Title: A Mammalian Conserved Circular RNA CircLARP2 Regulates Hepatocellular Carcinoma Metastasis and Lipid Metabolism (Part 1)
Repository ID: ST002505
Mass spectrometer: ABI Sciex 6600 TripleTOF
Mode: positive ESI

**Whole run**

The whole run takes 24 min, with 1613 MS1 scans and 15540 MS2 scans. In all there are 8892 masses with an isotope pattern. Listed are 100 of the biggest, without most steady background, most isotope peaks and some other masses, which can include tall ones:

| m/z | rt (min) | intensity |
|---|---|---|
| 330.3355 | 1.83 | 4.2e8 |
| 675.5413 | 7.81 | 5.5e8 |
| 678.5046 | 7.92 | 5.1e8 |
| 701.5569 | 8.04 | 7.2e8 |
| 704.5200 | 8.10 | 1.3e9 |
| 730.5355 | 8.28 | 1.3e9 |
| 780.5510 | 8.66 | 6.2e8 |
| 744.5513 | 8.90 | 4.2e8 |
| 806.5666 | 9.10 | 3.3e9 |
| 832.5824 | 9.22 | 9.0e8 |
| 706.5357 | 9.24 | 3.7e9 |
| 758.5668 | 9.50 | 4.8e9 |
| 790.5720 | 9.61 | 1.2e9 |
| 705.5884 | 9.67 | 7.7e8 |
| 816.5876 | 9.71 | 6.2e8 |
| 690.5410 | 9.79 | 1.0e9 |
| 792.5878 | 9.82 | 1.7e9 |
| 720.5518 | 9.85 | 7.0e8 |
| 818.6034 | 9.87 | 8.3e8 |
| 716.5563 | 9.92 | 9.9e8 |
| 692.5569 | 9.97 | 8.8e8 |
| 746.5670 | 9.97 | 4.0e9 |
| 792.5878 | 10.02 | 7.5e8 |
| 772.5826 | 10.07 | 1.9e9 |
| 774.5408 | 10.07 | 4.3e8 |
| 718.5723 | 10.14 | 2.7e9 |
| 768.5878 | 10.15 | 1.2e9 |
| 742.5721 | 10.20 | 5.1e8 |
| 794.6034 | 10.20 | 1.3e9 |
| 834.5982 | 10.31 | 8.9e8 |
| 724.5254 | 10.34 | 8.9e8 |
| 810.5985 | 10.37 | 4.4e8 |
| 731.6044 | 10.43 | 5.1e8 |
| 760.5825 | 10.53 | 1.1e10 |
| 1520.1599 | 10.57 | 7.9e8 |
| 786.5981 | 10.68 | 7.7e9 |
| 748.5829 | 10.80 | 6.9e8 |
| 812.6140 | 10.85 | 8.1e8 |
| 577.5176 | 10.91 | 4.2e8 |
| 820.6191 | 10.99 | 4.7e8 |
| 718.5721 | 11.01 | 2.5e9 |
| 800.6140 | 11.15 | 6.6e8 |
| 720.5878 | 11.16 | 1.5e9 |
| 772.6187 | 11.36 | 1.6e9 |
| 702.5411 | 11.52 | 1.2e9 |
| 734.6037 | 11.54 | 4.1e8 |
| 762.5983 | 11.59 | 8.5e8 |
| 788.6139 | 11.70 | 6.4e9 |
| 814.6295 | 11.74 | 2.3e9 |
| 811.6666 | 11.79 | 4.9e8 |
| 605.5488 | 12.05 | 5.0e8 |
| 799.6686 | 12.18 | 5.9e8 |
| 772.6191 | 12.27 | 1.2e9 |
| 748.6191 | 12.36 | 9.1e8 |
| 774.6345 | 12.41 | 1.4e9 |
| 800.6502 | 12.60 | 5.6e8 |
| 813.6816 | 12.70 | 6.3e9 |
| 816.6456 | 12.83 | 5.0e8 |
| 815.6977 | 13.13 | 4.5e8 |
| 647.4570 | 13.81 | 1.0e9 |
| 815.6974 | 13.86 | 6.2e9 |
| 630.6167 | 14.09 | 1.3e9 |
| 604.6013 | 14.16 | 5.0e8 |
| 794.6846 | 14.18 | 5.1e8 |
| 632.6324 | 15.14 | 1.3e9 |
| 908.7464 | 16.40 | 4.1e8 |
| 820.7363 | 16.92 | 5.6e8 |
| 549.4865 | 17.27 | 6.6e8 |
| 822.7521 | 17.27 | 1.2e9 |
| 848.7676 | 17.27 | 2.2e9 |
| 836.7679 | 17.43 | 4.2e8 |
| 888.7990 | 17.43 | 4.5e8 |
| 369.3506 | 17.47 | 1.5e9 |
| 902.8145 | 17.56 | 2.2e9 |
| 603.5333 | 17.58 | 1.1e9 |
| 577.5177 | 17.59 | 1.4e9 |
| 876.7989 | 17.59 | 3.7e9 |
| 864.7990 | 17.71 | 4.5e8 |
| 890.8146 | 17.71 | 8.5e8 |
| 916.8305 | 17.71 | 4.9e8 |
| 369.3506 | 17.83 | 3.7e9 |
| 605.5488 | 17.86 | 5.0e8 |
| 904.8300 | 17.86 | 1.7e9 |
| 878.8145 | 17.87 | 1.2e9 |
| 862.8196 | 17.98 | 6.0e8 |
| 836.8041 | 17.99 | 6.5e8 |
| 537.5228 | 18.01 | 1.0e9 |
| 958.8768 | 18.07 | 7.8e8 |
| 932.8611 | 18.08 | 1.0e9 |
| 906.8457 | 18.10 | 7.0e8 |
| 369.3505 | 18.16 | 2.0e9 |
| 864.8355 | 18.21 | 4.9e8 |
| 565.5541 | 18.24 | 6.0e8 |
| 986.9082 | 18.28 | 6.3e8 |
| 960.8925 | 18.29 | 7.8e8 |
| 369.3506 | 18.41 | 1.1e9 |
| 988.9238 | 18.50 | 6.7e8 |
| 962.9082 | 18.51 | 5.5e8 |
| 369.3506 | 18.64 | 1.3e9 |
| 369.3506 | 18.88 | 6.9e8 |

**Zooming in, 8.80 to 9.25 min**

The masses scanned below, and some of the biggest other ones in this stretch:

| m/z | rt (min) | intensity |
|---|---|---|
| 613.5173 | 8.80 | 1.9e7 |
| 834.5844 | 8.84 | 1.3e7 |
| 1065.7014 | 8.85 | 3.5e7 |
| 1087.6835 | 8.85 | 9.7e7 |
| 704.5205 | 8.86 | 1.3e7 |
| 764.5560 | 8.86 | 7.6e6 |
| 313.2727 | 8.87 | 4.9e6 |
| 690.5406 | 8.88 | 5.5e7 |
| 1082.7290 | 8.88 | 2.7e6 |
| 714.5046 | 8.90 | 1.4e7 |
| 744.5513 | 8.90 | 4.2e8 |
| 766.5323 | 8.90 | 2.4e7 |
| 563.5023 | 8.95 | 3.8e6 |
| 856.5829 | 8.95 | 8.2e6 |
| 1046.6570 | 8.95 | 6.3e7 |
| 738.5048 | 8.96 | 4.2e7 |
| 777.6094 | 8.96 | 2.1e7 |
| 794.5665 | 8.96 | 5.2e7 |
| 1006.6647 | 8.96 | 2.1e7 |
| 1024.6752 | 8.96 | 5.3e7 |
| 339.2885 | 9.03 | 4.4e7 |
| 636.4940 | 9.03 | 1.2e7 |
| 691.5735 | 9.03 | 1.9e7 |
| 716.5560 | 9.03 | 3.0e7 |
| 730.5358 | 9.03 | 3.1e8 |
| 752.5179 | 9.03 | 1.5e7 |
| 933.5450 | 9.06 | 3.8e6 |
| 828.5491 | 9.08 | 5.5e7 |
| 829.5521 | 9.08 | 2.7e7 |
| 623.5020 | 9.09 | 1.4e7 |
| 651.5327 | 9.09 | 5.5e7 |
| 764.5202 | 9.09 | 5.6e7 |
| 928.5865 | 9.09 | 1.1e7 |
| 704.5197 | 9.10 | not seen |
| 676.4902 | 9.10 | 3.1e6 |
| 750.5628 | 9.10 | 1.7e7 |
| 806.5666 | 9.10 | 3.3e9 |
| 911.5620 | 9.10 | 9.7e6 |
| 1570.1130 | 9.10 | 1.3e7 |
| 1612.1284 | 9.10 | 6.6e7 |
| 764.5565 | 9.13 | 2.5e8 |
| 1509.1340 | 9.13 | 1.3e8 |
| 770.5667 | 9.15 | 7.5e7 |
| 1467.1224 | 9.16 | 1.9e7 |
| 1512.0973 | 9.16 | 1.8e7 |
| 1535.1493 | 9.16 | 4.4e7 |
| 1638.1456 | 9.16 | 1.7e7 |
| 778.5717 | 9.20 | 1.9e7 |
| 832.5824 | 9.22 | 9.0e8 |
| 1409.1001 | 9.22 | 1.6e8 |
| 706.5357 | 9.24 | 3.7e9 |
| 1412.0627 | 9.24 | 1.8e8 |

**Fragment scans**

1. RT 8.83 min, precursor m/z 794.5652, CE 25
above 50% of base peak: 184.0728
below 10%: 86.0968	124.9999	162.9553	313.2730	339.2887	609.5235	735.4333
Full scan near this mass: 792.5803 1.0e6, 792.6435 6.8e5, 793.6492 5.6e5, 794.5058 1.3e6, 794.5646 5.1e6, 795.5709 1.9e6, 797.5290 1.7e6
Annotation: The ion is C45H81NO8P+. Confidence 1.00. Class: Glycerophospholipids.
Fragment ions:
  m/z 86.0968 C5H12N+
  m/z 184.0728 C5H15NO4P+

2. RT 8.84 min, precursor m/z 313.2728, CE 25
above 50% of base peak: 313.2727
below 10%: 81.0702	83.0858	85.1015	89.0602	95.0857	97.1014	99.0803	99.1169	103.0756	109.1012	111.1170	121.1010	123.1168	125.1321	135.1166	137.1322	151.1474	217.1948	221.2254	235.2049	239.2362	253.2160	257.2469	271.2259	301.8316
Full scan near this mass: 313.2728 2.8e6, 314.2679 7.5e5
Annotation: The ion is C19H37O3+. Confidence 1.00. Class: Glycerolipids. Possibly formed in the source.
Fragment ions:
  m/z 81.0702 C6H9+
  m/z 83.0858 C6H11+
  m/z 85.1015 C6H13+
  m/z 95.0857 C7H11+
  m/z 97.1014 C7H13+
  m/z 99.0803 C6H11O+
  m/z 99.1169 C7H15+
  m/z 103.0756 C5H11O2+
  m/z 109.1012 C8H13+
  m/z 111.1170 C8H15+
  m/z 121.1010 C9H13+
  m/z 123.1168 C9H15+ loss of C10H22O3
  m/z 125.1321 C9H17+ loss of C10H20O3
  m/z 135.1166 C10H15+
  m/z 137.1322 C10H17+ loss of C9H20O3
  m/z 151.1474 C11H19+ loss of C8H18O3
  m/z 217.1948 C16H25+
  m/z 235.2049 C16H27O+
  m/z 239.2362 C16H31O+ loss of C3H6O2
  m/z 253.2160 C16H29O2+ loss of C3H8O
  m/z 257.2469 C16H33O2+ loss of C3H4O
  m/z 271.2259 C16H31O3+ loss of C3H6
  m/z 313.2727 C19H37O3+ precursor

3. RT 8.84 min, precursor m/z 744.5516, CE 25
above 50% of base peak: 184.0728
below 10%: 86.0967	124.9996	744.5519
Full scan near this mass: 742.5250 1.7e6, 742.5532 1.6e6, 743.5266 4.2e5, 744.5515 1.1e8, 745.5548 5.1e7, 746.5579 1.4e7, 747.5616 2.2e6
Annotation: Ion C41H79NO8P+, likely [M+H]+ of C41H78NO8P; structure open. Confidence 1.00. Class: Glycerophospholipids.
Fragment ions:
  m/z 184.0728 C5H15NO4P+
  m/z 744.5519 C41H79NO8P+ precursor

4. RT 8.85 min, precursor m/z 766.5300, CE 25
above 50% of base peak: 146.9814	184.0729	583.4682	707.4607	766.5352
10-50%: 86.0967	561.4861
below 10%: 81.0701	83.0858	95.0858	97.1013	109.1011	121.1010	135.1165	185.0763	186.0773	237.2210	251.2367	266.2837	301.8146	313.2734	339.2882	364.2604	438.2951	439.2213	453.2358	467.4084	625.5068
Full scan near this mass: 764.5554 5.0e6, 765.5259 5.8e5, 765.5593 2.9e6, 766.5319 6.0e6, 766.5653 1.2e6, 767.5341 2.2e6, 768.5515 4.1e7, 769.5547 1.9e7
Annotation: Comes out with scan 3, and the two masses fit one molecule, C41H78NO8P, as [M+H]+ there and [M+Na]+ here. The ion is then C41H78NNaO8P+.
Fragment ions:
  m/z 86.0967 C5H12N+
  m/z 146.9814 C2H5NaO4P+
  m/z 707.4607 C38H69NaO8P+ loss of C3H9N
  m/z 766.5352 C41H78NNaO8P+ precursor

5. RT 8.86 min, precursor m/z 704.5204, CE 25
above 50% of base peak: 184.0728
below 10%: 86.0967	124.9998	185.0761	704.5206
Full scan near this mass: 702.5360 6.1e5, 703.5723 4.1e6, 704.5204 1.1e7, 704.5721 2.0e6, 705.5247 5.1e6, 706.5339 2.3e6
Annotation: Ion C38H75NO8P+, likely [M+H]+ of C38H74NO8P; structure open. Confidence 0.96. Class: Glycerophospholipids.
Fragment ions:
  m/z 184.0728 C5H15NO4P+
  m/z 704.5206 C38H75NO8P+ precursor

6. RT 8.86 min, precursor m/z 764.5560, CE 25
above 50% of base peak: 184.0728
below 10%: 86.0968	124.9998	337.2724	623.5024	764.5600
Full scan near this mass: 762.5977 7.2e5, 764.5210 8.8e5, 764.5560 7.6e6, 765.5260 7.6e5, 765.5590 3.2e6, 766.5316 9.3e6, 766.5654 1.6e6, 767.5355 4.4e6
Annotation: Lipid: PC O-36:6 (C44H78NO7P, [M+H]+).
Fragment ions:
  m/z 184.0728 C5H15NO4P+
  m/z 764.5600 C44H79NO7P+ precursor

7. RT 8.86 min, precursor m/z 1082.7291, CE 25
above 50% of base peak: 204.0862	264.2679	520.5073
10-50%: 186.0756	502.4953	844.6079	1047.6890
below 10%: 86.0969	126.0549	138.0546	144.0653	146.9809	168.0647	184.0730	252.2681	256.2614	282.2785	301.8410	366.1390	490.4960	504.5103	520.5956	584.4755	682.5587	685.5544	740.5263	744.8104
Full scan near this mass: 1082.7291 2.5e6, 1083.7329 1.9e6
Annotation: Tentatively CCCCCCCCCCCCCC=CC(O)C(COC1OC(CO)C(OC2OC(CO)C(O)C(OC3OC(CO)C(O)C(O)C3NC(C)=O)C2O)C(O)C1O)NC(=O)CCCCCCCCCCCCCCC or a related isomer (C54H100N2O18, [M+NH4]+). Confidence 0.52. Class: Sphingolipids.
Fragment ions:
  m/z 126.0549 C6H8NO2+
  m/z 138.0546 C7H8NO2+
  m/z 144.0653 C6H10NO3+
  m/z 168.0647 C8H10NO3+
  m/z 186.0756 C8H12NO4+
  m/z 204.0862 C8H14NO5+
  m/z 252.2681 C17H34N+
  m/z 264.2679 C18H34N+
  m/z 282.2785 C18H36NO+
  m/z 366.1390 C14H24NO10+
  m/z 502.4953 C29H64N3O3+
  m/z 682.5587 C35H76N3O9+
  m/z 844.6079 C41H86N3O14+

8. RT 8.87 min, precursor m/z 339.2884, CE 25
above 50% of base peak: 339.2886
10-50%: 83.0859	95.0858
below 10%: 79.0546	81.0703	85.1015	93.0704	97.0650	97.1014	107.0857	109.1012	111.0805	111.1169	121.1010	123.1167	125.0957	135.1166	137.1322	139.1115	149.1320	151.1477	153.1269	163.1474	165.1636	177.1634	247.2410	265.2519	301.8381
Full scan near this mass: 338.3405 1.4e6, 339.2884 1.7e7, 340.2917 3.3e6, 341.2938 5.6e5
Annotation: The ion is C21H39O3+. Confidence 1.00. Class: Glycerolipids. Possibly formed in the source.
Fragment ions:
  m/z 79.0546 C6H7+
  m/z 81.0703 C6H9+
  m/z 83.0859 C6H11+
  m/z 85.1015 C6H13+
  m/z 93.0704 C7H9+
  m/z 95.0858 C7H11+
  m/z 97.0650 C6H9O+
  m/z 97.1014 C7H13+
  m/z 107.0857 C8H11+
  m/z 109.1012 C8H13+
  m/z 111.0805 C7H11O+
  m/z 111.1169 C8H15+
  m/z 121.1010 C9H13+
  m/z 123.1167 C9H15+
  m/z 125.0957 C8H13O+
  m/z 135.1166 C10H15+
  m/z 137.1322 C10H17+
  m/z 139.1115 C9H15O+
  m/z 149.1320 C11H17+ loss of C10H22O3
  m/z 151.1477 C11H19+ loss of C10H20O3
  m/z 153.1269 C10H17O+ loss of C11H22O2
  m/z 163.1474 C12H19+ loss of C9H20O3
  m/z 165.1636 C12H21+ loss of C9H18O3
  m/z 177.1634 C13H21+ loss of C8H18O3
  m/z 265.2519 C18H33O+ loss of C3H6O2
  m/z 339.2886 C21H39O3+ precursor

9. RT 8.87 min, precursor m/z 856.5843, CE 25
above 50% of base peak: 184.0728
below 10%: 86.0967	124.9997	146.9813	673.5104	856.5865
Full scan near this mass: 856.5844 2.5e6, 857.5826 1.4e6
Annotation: Lipid: PC 42:9 (C50H82NO8P, [M+H]+).
Fragment ions:
  m/z 86.0967 C5H12N+
  m/z 184.0728 C5H15NO4P+
  m/z 856.5865 C50H83NO8P+ precursor

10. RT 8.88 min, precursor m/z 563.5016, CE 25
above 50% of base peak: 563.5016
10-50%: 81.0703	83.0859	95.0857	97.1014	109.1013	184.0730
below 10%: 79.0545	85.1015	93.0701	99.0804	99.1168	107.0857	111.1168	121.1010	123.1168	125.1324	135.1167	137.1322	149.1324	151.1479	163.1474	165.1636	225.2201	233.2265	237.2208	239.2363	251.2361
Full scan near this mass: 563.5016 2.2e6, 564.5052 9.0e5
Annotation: The ion is best explained as C36H67O4+.
Fragment ions:
  m/z 79.0545 C6H7+
  m/z 81.0703 C6H9+
  m/z 83.0859 C6H11+
  m/z 85.1015 C6H13+
  m/z 93.0701 C7H9+
  m/z 95.0857 C7H11+
  m/z 97.1014 C7H13+
  m/z 99.0804 C6H11O+
  m/z 99.1168 C7H15+
  m/z 107.0857 C8H11+
  m/z 109.1013 C8H13+
  m/z 111.1168 C8H15+
  m/z 121.1010 C9H13+
  m/z 123.1168 C9H15+
  m/z 125.1324 C9H17+
  m/z 135.1167 C10H15+
  m/z 137.1322 C10H17+
  m/z 149.1324 C11H17+
  m/z 151.1479 C11H19+
  m/z 163.1474 C12H19+
  m/z 165.1636 C12H21+
  m/z 233.2265 C17H29+
  m/z 237.2208 C16H29O+
  m/z 239.2363 C16H31O+
  m/z 251.2361 C17H31O+
  m/z 563.5016 C36H67O4+ precursor

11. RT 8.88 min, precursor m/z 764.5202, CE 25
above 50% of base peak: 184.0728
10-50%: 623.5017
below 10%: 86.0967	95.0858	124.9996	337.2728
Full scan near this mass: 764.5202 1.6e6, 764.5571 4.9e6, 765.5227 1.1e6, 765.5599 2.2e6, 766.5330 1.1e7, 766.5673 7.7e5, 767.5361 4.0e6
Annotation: The ion is C43H75NO8P+. Confidence 0.99. Class: Glycerophospholipids.
Fragment ions:
  m/z 184.0728 C5H15NO4P+
  m/z 337.2728 C21H37O3+

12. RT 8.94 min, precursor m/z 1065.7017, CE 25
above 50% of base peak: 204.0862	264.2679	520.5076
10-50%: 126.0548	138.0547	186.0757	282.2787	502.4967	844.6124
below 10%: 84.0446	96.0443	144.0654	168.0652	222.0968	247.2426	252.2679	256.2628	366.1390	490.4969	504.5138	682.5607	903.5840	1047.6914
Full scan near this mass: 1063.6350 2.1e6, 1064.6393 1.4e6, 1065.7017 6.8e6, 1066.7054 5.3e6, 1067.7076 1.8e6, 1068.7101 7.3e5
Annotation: Comes out with scan 7, and together they fit one molecule, C54H100N2O18, as [M+NH4]+ there and [M+H]+ here. Tentatively CCCCCCCCCCCCCC=CC(O)C(COC1OC(CO)C(OC2OC(CO)C(O)C(OC3OC(CO)C(O)C(O)C3NC(C)=O)C2O)C(O)C1O)NC(=O)CCCCCCCCCCCCCCC or a related isomer (C54H100N2O18, [M+H]+). Confidence 0.53. Class: Sphingolipids.
Ranked candidates for C54H100N2O18 [M+H]+:
  CCCCCCCCCCCCCC=CC(O)C(COC1OC(CO)C(OC2OC(CO)C(O)C(OC3OC(CO)C(O)C(O)C3NC(C)=O)C2O)C(O)C1O)NC(=O)CCCCCCCCCCCCCCC, p=0.18
  GA2 d18:1/16:0, CCCCCCCCCCCCCC=CC(O)C(COC1OC(CO)C(OC2OC(CO)C(OC3OC(CO)C(O)C(O)C3NC(C)=O)C(O)C2O)C(O)C1O)NC(=O)CCCCCCCCCCCCCCC, p=0.17
  none of these, p=0.65
Fragment ions:
  m/z 126.0548 C6H8NO2+
  m/z 138.0547 C7H8NO2+
  m/z 144.0654 C6H10NO3+
  m/z 168.0652 C8H10NO3+
  m/z 186.0757 C8H12NO4+
  m/z 204.0862 C8H14NO5+
  m/z 252.2679 C17H34N+
  m/z 264.2679 C18H34N+
  m/z 282.2787 C18H36NO+
  m/z 366.1390 C14H24NO10+
  m/z 490.4969 C33H64NO+
  m/z 682.5607 C40H76NO7+
  m/z 1047.6914 C54H99N2O17+ loss of H2O

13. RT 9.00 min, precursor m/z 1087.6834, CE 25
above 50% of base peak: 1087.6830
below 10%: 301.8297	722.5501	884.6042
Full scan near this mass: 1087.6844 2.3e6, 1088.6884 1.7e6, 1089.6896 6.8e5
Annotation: Appears at about the same time as scan 7, and the two masses fit one molecule, C54H100N2O18, as [M+NH4]+ there and [M+Na]+ here. The ion is then C54H100N2NaO18+.
Ranked candidates for C54H100N2O18 [M+Na]+:
  CCCCCCCCCCCCCC=CC(O)C(COC1OC(CO)C(OC2OC(CO)C(O)C(OC3OC(CO)C(O)C(O)C3NC(C)=O)C2O)C(O)C1O)NC(=O)CCCCCCCCCCCCCCC, p=0.35
  none of these, p=0.65

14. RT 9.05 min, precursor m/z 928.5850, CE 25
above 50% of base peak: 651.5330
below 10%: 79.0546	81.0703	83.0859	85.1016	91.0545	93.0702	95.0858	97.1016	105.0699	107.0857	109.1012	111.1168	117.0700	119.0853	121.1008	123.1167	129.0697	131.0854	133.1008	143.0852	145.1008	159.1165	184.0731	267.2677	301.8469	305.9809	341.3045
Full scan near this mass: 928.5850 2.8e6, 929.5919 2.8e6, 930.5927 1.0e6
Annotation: Fragments are those of a phosphatidylinositol. Mass fits PI 40:6, C49H83O13P, as [M+NH4]+.
Fragment ions:
  m/z 81.0703 C6H9+
  m/z 95.0858 C7H11+
  m/z 341.3045 C21H41O3+

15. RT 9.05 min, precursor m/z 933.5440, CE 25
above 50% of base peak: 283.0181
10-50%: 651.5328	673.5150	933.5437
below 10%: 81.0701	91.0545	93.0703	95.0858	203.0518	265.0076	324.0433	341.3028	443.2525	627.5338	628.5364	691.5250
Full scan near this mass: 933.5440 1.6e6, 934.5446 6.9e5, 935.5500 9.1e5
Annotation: Comes out with scan 14, and together they fit one molecule, C49H83O13P, as [M+NH4]+ there and [M+Na]+ here. Lipid PI 40:6 (C49H83O13P, [M+Na]+); chains and positions are not fixed. Confidence 0.98.
Fragment ions:
  m/z 283.0181 C6H13NaO9P+
  m/z 933.5437 C49H83NaO13P+ precursor

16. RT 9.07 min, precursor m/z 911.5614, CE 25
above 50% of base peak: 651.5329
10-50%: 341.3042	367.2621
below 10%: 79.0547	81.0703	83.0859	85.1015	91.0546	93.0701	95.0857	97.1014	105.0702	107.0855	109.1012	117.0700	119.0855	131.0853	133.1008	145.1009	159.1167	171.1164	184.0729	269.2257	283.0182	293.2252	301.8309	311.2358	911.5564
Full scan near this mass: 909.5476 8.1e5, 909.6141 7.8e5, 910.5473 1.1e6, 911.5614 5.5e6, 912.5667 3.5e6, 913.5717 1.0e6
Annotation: Comes out with scan 14, and together they fit one molecule, C49H83O13P, as [M+NH4]+ there and [M+H]+ here. Likely the lipid PI 40:6 (C49H83O13P, [M+H]+). Confidence 0.74.
Fragment ions:
  m/z 79.0547 C6H7+
  m/z 81.0703 C6H9+
  m/z 85.1015 C6H13+
  m/z 91.0546 C7H7+
  m/z 93.0701 C7H9+
  m/z 95.0857 C7H11+
  m/z 97.1014 C7H13+
  m/z 109.1012 C8H13+
  m/z 117.0700 C9H9+
  m/z 119.0855 C9H11+
  m/z 131.0853 C10H11+
  m/z 145.1009 C11H13+
  m/z 159.1167 C12H15+
  m/z 269.2257 C20H29+
  m/z 341.3042 C21H41O3+
  m/z 367.2621 C18H40O5P+
  m/z 911.5564 C49H84O13P+ precursor

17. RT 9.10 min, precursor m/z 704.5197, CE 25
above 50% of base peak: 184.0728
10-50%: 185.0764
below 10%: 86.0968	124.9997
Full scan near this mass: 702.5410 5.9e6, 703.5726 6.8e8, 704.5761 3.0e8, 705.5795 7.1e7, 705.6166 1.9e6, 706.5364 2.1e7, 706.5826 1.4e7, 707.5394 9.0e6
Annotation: Ion C38H75NO8P+, likely [M+H]+ of C38H74NO8P; structure open. Confidence 0.96.
Fragment ions:
  m/z 184.0728 C5H15NO4P+

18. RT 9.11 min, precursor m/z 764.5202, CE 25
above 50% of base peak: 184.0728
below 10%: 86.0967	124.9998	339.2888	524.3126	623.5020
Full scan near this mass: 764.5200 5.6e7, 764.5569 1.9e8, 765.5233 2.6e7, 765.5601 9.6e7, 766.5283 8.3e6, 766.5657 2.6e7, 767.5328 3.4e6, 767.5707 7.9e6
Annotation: The ion is C43H75NO8P+. Confidence 0.99. Class: Glycerophospholipids.
Fragment ions:
  m/z 184.0728 C5H15NO4P+

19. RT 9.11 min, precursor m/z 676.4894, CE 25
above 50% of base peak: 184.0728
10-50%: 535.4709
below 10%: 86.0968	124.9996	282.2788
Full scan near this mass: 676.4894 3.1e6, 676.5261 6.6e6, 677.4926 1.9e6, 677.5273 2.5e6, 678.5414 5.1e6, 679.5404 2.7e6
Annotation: The ion is C36H71NO8P+. Confidence 1.00. Class: Glycerophospholipids.
Fragment ions:
  m/z 184.0728 C5H15NO4P+
  m/z 535.4709 C34H63O4+ loss of C2H8NO4P

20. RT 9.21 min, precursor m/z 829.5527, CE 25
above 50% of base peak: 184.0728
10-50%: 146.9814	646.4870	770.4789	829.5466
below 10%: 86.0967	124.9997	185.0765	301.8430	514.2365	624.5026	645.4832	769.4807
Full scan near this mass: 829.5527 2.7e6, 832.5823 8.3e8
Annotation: Best ion formula, uncertain: C46H80NNaO8P+. The selected precursor is its M+1 isotope peak. Confidence 0.88.

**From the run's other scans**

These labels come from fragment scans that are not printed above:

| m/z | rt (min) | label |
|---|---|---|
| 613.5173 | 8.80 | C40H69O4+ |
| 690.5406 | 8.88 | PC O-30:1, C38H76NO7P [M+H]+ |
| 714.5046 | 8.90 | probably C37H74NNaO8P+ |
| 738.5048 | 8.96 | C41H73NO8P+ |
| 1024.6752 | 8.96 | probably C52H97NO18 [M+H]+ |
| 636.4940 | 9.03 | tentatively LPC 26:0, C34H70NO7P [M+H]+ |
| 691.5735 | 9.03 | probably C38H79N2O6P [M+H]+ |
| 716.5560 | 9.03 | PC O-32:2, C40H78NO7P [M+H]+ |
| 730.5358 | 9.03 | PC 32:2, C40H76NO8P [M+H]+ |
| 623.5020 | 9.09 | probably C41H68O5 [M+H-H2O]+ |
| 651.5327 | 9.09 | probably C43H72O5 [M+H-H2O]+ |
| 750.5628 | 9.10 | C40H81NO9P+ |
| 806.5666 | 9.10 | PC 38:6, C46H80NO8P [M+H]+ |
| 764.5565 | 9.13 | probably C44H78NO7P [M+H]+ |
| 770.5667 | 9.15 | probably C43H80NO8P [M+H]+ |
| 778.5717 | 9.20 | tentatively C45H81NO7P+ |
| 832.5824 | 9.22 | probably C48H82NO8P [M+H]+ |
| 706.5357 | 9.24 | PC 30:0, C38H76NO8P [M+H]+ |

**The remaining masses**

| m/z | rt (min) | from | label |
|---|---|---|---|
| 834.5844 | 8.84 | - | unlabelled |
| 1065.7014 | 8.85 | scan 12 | tentatively CCCCCCCCCCCCCC=CC(O)C(COC1OC(CO)C(OC2OC(CO)C(O)C(OC3OC(CO)C(O)C(O)C3NC(C)=O)C2O)C(O)C1O)NC(=O)CCCCCCCCCCCCCCC or an isomer, C54H100N2O18 [M+H]+ |
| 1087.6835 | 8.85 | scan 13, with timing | probably [M+Na]+ of the molecule that gives 1065.7014 (C54H100N2O18) |
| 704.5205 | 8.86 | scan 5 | probably C38H74NO8P [M+H]+ |
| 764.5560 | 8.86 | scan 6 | PC O-36:6, C44H78NO7P [M+H]+ |
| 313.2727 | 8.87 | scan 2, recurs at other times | C19H37O3+ (perhaps background, or a peak's tail) |
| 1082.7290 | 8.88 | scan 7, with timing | probably [M+NH4]+ of the molecule that gives 1065.7014 (C54H100N2O18) |
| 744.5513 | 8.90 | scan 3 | probably C41H78NO8P [M+H]+ |
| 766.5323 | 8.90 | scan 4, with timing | probably [M+Na]+ of the molecule that gives 744.5513 (C41H78NO8P) |
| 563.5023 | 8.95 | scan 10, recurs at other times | C36H67O4+ (perhaps background, or a peak's tail) |
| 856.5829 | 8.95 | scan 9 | PC 42:9, C50H82NO8P [M+H]+ |
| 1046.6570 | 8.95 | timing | probably [M+Na]+ of the molecule that gives 1024.6752 (C52H97NO18) |
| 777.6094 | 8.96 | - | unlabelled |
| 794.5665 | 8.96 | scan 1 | C45H81NO8P+ |
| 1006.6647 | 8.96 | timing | probably [M+H-H2O]+ of the molecule that gives 1024.6752 (C52H97NO18) |
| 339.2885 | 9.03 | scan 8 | C21H39O3+ |
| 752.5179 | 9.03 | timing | probably [M+Na]+ of the molecule that gives 730.5358 (PC 32:2) |
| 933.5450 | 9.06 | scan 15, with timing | probably [M+Na]+ of the molecule that gives 928.5865 (PI 40:6) |
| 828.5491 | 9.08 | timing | probably [M+Na]+ of the molecule that gives 806.5666 (PC 38:6) |
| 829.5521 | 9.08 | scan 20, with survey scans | probably an isotope peak of 828.5491 |
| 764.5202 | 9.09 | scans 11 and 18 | C43H75NO8P+ |
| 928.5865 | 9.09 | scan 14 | PI 40:6, C49H83O13P [M+NH4]+ |
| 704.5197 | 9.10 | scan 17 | probably C38H74NO8P [M+H]+ (not in the survey scan, so doubtful) |
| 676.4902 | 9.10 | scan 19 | C36H71NO8P+ |
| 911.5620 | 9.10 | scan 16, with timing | probably [M+H]+ of the molecule that gives 928.5865 (PI 40:6) |
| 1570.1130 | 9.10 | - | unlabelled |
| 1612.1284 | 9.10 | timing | probably [2M+H]+ of the molecule that gives 806.5666 (PC 38:6) |
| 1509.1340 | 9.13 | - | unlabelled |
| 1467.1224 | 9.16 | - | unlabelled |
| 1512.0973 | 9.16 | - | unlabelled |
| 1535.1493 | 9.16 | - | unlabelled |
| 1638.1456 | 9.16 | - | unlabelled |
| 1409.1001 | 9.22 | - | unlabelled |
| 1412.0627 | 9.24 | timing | probably [2M+H]+ of the molecule that gives 706.5357 (PC 30:0) |

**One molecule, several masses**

- At 8.85 min, 3 masses probably come from one molecule, tentatively CCCCCCCCCCCCCC=CC(O)C(COC1OC(CO)C(OC2OC(CO)C(O)C(OC3OC(CO)C(O)C(O)C3NC(C)=O)C2O)C(O)C1O)NC(=O)CCCCCCCCCCCCCCC or an isomer (C54H100N2O18): 1065.7014 [M+H]+, 1087.6835 [M+Na]+ and 1082.7290 [M+NH4]+.
- At 8.90 min, 2 masses probably come from one molecule, C41H78NO8P: 744.5513 [M+H]+ and 766.5323 [M+Na]+.
- At 8.96 min, 3 masses probably come from one molecule, C52H97NO18: 1024.6752 [M+H]+, 1046.6570 [M+Na]+ and 1006.6647 [M+H-H2O]+.
- At 9.03 min, 2 masses probably come from one molecule, PC 32:2 (C40H76NO8P): 730.5358 [M+H]+ and 752.5179 [M+Na]+.
- At 9.09 min, 3 masses probably come from one molecule, PI 40:6 (C49H83O13P): 928.5865 [M+NH4]+, 911.5620 [M+H]+ and 933.5450 [M+Na]+.
- At 9.10 min, 3 masses probably come from one molecule, PC 38:6 (C46H80NO8P): 806.5666 [M+H]+, 828.5491 [M+Na]+ and 1612.1284 [2M+H]+.
- At 9.24 min, 2 masses probably come from one molecule, PC 30:0 (C38H76NO8P): 706.5357 [M+H]+ and 1412.0627 [2M+H]+.